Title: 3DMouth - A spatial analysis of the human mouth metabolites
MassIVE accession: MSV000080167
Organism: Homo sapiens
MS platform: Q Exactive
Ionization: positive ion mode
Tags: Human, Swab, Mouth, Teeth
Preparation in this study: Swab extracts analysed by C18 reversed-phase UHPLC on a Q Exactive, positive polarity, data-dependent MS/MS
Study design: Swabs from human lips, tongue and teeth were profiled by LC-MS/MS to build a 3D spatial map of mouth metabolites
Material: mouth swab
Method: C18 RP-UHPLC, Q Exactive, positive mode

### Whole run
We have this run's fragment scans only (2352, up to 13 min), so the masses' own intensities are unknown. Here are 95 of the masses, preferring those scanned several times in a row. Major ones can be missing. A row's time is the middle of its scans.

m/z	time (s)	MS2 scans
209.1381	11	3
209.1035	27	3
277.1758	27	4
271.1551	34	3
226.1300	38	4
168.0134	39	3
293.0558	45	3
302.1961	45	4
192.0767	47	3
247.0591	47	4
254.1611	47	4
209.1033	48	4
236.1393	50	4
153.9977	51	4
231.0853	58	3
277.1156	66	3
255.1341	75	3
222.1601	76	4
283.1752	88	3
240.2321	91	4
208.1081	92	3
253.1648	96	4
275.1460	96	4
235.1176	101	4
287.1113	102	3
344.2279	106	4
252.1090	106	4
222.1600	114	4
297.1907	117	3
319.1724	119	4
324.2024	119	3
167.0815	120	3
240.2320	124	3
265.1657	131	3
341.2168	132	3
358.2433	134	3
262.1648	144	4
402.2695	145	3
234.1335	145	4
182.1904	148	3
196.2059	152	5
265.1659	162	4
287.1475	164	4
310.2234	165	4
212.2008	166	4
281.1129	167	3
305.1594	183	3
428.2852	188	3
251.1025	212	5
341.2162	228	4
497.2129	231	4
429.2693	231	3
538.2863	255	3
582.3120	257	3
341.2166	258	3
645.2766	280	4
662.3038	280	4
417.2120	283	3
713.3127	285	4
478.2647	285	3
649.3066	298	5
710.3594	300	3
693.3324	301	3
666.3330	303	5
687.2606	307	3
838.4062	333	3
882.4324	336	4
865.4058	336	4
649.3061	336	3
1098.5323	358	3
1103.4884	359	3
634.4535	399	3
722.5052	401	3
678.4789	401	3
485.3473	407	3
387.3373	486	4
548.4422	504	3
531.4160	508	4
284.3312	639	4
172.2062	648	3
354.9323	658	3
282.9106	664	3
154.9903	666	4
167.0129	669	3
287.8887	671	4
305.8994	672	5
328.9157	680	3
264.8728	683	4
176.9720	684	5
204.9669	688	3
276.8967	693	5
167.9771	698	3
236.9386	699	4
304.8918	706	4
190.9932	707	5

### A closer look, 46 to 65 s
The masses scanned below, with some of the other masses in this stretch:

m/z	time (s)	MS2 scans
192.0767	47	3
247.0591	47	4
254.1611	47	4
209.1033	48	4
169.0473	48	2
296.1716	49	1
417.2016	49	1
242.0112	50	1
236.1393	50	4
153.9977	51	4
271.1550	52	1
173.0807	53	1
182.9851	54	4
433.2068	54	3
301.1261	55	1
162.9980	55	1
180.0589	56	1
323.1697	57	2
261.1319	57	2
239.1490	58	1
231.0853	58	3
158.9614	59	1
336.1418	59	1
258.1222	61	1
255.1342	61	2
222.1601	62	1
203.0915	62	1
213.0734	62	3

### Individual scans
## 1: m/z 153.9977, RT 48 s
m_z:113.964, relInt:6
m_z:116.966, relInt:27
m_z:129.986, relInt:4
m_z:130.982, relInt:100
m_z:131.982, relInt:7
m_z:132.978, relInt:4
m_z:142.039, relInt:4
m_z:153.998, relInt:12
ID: Likely inorganic or metal-containing ion.

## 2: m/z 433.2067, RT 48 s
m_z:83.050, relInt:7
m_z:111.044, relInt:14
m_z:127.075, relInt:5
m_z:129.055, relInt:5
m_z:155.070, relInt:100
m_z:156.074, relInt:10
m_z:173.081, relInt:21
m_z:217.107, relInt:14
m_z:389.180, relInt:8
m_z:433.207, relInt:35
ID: Fragment formulas: 389.180 C18H29O9+, 217.107 C10H17O5+, 129.055 C6H9O3+, 127.075 C7H11O2+, 111.044 C6H7O2+, 83.050 C5H7O+. [M+H]+ of C20H32O10; best candidate, uncertain: 1,4,7,14,17,20-hexaoxacyclohexacosane-8,13,21,26-tetrone, O=C1CCCCC(=O)OCCOCCOC(=O)CCCCC(=O)OCCOCCO1. Class: Carboxylic acids and derivatives.
Possible structures for C20H32O10 [M+H]+ (probability): 0.67 1,4,7,14,17,20-hexaoxacyclohexacosane-8,13,21,26-tetrone, O=C1CCCCC(=O)OCCOCCOC(=O)CCCCC(=O)OCCOCCO1; 0.33 other

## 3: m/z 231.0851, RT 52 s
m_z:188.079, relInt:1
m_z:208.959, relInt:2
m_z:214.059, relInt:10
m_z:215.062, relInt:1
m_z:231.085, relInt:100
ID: Mass differences fit NH3 to 214.059, HNCO to 188.079. Best ion formula, uncertain: C9H12N4NaO2+.

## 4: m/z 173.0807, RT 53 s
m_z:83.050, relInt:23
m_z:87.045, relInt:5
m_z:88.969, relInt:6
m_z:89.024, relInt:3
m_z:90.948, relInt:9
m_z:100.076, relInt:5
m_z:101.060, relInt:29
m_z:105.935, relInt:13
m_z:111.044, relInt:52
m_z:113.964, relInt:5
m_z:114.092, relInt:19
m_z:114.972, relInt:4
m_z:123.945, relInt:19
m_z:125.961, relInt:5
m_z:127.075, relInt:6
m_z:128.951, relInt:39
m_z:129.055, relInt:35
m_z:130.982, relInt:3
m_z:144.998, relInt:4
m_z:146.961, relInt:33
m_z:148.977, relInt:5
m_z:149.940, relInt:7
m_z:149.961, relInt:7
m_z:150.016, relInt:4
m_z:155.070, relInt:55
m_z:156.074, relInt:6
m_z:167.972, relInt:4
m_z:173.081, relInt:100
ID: Peaks explained: 129.055 C6H9O3+, 111.044 C6H7O2+. The ion is C8H13O4+. Possibly formed in the source.

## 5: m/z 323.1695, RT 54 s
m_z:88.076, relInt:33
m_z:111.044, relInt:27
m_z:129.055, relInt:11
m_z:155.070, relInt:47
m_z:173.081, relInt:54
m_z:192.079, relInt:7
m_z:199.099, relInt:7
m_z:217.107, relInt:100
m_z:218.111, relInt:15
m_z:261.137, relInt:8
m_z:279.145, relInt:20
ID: Peaks explained: 217.107 C10H17O5+, 111.044 C6H7O2+. Best ion formula, uncertain: C14H27O8+.

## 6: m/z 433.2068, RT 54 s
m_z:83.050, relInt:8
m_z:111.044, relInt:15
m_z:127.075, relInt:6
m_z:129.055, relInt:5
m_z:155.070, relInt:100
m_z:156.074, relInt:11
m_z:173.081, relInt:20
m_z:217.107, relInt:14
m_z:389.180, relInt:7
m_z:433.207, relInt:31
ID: Peaks explained: 217.107 C10H17O5+, 111.044 C6H7O2+, 83.050 C5H7O+. [M+H]+ of C20H32O10; best candidate, uncertain: 1,4,7,14,17,20-hexaoxacyclohexacosane-8,13,21,26-tetrone, O=C1CCCCC(=O)OCCOCCOC(=O)CCCCC(=O)OCCOCCO1. Class: Carboxylic acids and derivatives.
Possible structures for C20H32O10 [M+H]+ (probability): 0.67 1,4,7,14,17,20-hexaoxacyclohexacosane-8,13,21,26-tetrone, O=C1CCCCC(=O)OCCOCCOC(=O)CCCCC(=O)OCCOCCO1; 0.33 other

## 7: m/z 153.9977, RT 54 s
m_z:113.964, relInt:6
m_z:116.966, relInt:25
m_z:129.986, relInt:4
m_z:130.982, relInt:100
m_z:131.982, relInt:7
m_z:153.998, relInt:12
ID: Likely inorganic or metal-containing ion.

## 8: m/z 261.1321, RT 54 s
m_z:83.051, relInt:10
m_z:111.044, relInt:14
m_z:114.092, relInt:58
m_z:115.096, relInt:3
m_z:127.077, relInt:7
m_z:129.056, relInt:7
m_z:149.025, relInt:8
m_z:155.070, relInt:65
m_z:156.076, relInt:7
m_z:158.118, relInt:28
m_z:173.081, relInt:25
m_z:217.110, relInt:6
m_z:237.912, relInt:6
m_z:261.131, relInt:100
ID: [M+Na]+ of C10H22O6; a weak lead is pentaethylene glycol, OCCOCCOCCOCCOCCO or something close to it. Another ion of the same compound would help confirm this.

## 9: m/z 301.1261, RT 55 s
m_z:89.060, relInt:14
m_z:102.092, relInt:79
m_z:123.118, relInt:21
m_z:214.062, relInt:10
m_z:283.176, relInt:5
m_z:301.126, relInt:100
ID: Likely formula C13H18N4O3 ([M+Na]+, ion C13H18N4NaO3+). Another ion of the same compound would help confirm this.

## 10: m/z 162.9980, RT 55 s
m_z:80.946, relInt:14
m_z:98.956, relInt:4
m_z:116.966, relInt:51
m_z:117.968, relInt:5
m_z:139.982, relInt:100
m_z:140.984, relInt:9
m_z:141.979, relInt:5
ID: Likely inorganic or metal-containing ion.

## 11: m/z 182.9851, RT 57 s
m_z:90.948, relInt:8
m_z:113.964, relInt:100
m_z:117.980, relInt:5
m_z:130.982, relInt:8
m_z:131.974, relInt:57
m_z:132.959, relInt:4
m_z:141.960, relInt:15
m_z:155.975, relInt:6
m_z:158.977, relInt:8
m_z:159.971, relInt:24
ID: Likely inorganic or metal-containing ion.

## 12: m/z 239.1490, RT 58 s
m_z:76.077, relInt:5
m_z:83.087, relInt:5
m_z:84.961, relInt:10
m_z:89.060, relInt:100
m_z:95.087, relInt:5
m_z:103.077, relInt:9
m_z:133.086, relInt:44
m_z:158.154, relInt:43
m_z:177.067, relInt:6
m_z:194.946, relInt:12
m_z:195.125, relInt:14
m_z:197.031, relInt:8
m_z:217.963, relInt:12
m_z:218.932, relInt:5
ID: Likely formula C10H22O6 ([M+H]+, ion C10H23O6+).
Possible structures for C10H22O6 [M+H]+ (probability): 0.42 pentaethylene glycol, OCCOCCOCCOCCOCCO; 0.58 other

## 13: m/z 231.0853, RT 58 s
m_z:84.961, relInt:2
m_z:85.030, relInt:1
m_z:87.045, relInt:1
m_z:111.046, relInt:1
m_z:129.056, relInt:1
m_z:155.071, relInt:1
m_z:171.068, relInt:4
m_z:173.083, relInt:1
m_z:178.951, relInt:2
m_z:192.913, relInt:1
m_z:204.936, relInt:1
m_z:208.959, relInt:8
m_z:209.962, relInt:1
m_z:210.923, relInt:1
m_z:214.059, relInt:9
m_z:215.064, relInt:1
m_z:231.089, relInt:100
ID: Mass differences fit NH3 to 214.059. Likely formula C9H12N4O2 ([M+Na]+, ion C9H12N4NaO2+). A better scan would help confirm this.

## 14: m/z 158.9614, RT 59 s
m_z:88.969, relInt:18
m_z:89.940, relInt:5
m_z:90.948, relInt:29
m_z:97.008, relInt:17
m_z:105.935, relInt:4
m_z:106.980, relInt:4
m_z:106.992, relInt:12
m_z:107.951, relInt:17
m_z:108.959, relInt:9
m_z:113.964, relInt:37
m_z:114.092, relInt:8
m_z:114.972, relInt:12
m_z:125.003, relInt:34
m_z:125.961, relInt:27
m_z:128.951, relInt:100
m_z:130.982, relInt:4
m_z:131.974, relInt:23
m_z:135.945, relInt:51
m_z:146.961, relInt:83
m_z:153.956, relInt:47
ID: Likely salt cluster ion.

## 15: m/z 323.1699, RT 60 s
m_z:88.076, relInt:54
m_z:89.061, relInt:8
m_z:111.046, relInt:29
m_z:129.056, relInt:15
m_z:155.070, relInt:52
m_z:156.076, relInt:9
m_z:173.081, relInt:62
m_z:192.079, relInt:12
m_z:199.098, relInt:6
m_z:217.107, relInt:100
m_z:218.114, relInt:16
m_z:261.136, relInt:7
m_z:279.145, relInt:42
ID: Best ion formula, uncertain: C14H27O8+.

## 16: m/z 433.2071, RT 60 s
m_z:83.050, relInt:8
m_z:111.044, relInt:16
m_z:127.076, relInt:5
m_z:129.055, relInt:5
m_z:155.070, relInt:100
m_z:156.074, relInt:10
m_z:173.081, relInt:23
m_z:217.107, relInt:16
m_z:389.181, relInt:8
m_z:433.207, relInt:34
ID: [M+H]+ of C20H32O10; best candidate, uncertain: 1,4,7,14,17,20-hexaoxacyclohexacosane-8,13,21,26-tetrone, O=C1CCCCC(=O)OCCOCCOC(=O)CCCCC(=O)OCCOCCO1. Class: Carboxylic acids and derivatives.
Possible structures for C20H32O10 [M+H]+ (probability): 0.67 1,4,7,14,17,20-hexaoxacyclohexacosane-8,13,21,26-tetrone, O=C1CCCCC(=O)OCCOCCOC(=O)CCCCC(=O)OCCOCCO1; 0.33 other

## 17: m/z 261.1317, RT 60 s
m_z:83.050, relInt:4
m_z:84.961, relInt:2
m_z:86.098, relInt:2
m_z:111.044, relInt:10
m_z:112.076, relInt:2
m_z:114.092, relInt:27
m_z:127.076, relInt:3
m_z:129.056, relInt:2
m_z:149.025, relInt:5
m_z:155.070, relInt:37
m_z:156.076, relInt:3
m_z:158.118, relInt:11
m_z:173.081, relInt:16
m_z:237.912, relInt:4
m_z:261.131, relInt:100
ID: Likely formula C10H22O6 ([M+Na]+, ion C10H22NaO6+). Another ion of the same compound would help confirm this.

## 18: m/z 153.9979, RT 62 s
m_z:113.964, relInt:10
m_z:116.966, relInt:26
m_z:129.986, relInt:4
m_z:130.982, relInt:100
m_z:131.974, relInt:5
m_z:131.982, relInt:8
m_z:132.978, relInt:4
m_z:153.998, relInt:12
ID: Likely inorganic or metal-containing ion.

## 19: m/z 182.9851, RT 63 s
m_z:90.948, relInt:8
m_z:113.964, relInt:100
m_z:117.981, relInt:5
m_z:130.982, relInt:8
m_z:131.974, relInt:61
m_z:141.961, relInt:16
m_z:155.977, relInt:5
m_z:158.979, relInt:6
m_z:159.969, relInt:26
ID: Likely inorganic or metal-containing ion.

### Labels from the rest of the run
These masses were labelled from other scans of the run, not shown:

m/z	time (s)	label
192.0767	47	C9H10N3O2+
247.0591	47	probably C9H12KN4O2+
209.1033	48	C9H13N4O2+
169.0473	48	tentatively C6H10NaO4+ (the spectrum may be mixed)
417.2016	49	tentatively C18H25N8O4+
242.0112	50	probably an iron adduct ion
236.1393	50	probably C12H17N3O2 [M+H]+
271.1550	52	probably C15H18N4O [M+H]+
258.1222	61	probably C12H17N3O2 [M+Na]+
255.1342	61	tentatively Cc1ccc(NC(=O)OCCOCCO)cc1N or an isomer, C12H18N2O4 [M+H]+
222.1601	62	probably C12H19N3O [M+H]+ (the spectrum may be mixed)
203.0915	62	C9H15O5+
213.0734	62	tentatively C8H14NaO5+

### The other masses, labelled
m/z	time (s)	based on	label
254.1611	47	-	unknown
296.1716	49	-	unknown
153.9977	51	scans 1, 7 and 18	probably an inorganic or metal-containing ion
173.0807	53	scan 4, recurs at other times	C8H13O4+ (perhaps background, or a peak's tail)
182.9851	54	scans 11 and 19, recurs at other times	probably an inorganic or metal-containing ion (perhaps background, or a peak's tail)
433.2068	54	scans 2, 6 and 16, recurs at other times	tentatively 1,4,7,14,17,20-hexaoxacyclohexacosane-8,13,21,26-tetrone, C20H32O10 [M+H]+, usually a lab contaminant (perhaps background, or a peak's tail)
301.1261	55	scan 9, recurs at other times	probably C13H18N4O3 [M+Na]+ (perhaps background, or a peak's tail)
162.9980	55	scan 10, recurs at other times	probably an inorganic or metal-containing ion (perhaps background, or a peak's tail)
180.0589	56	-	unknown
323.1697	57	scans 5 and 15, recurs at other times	tentatively C14H27O8+ (perhaps background, or a peak's tail)
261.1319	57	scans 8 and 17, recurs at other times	tentatively pentaethylene glycol or an isomer, C10H22O6 [M+Na]+, usually a lab contaminant (perhaps background, or a peak's tail)
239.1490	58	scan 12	probably C10H22O6 [M+H]+
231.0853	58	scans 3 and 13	probably C9H12N4O2 [M+Na]+
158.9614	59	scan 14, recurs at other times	probably a salt cluster ion (perhaps background, or a peak's tail)
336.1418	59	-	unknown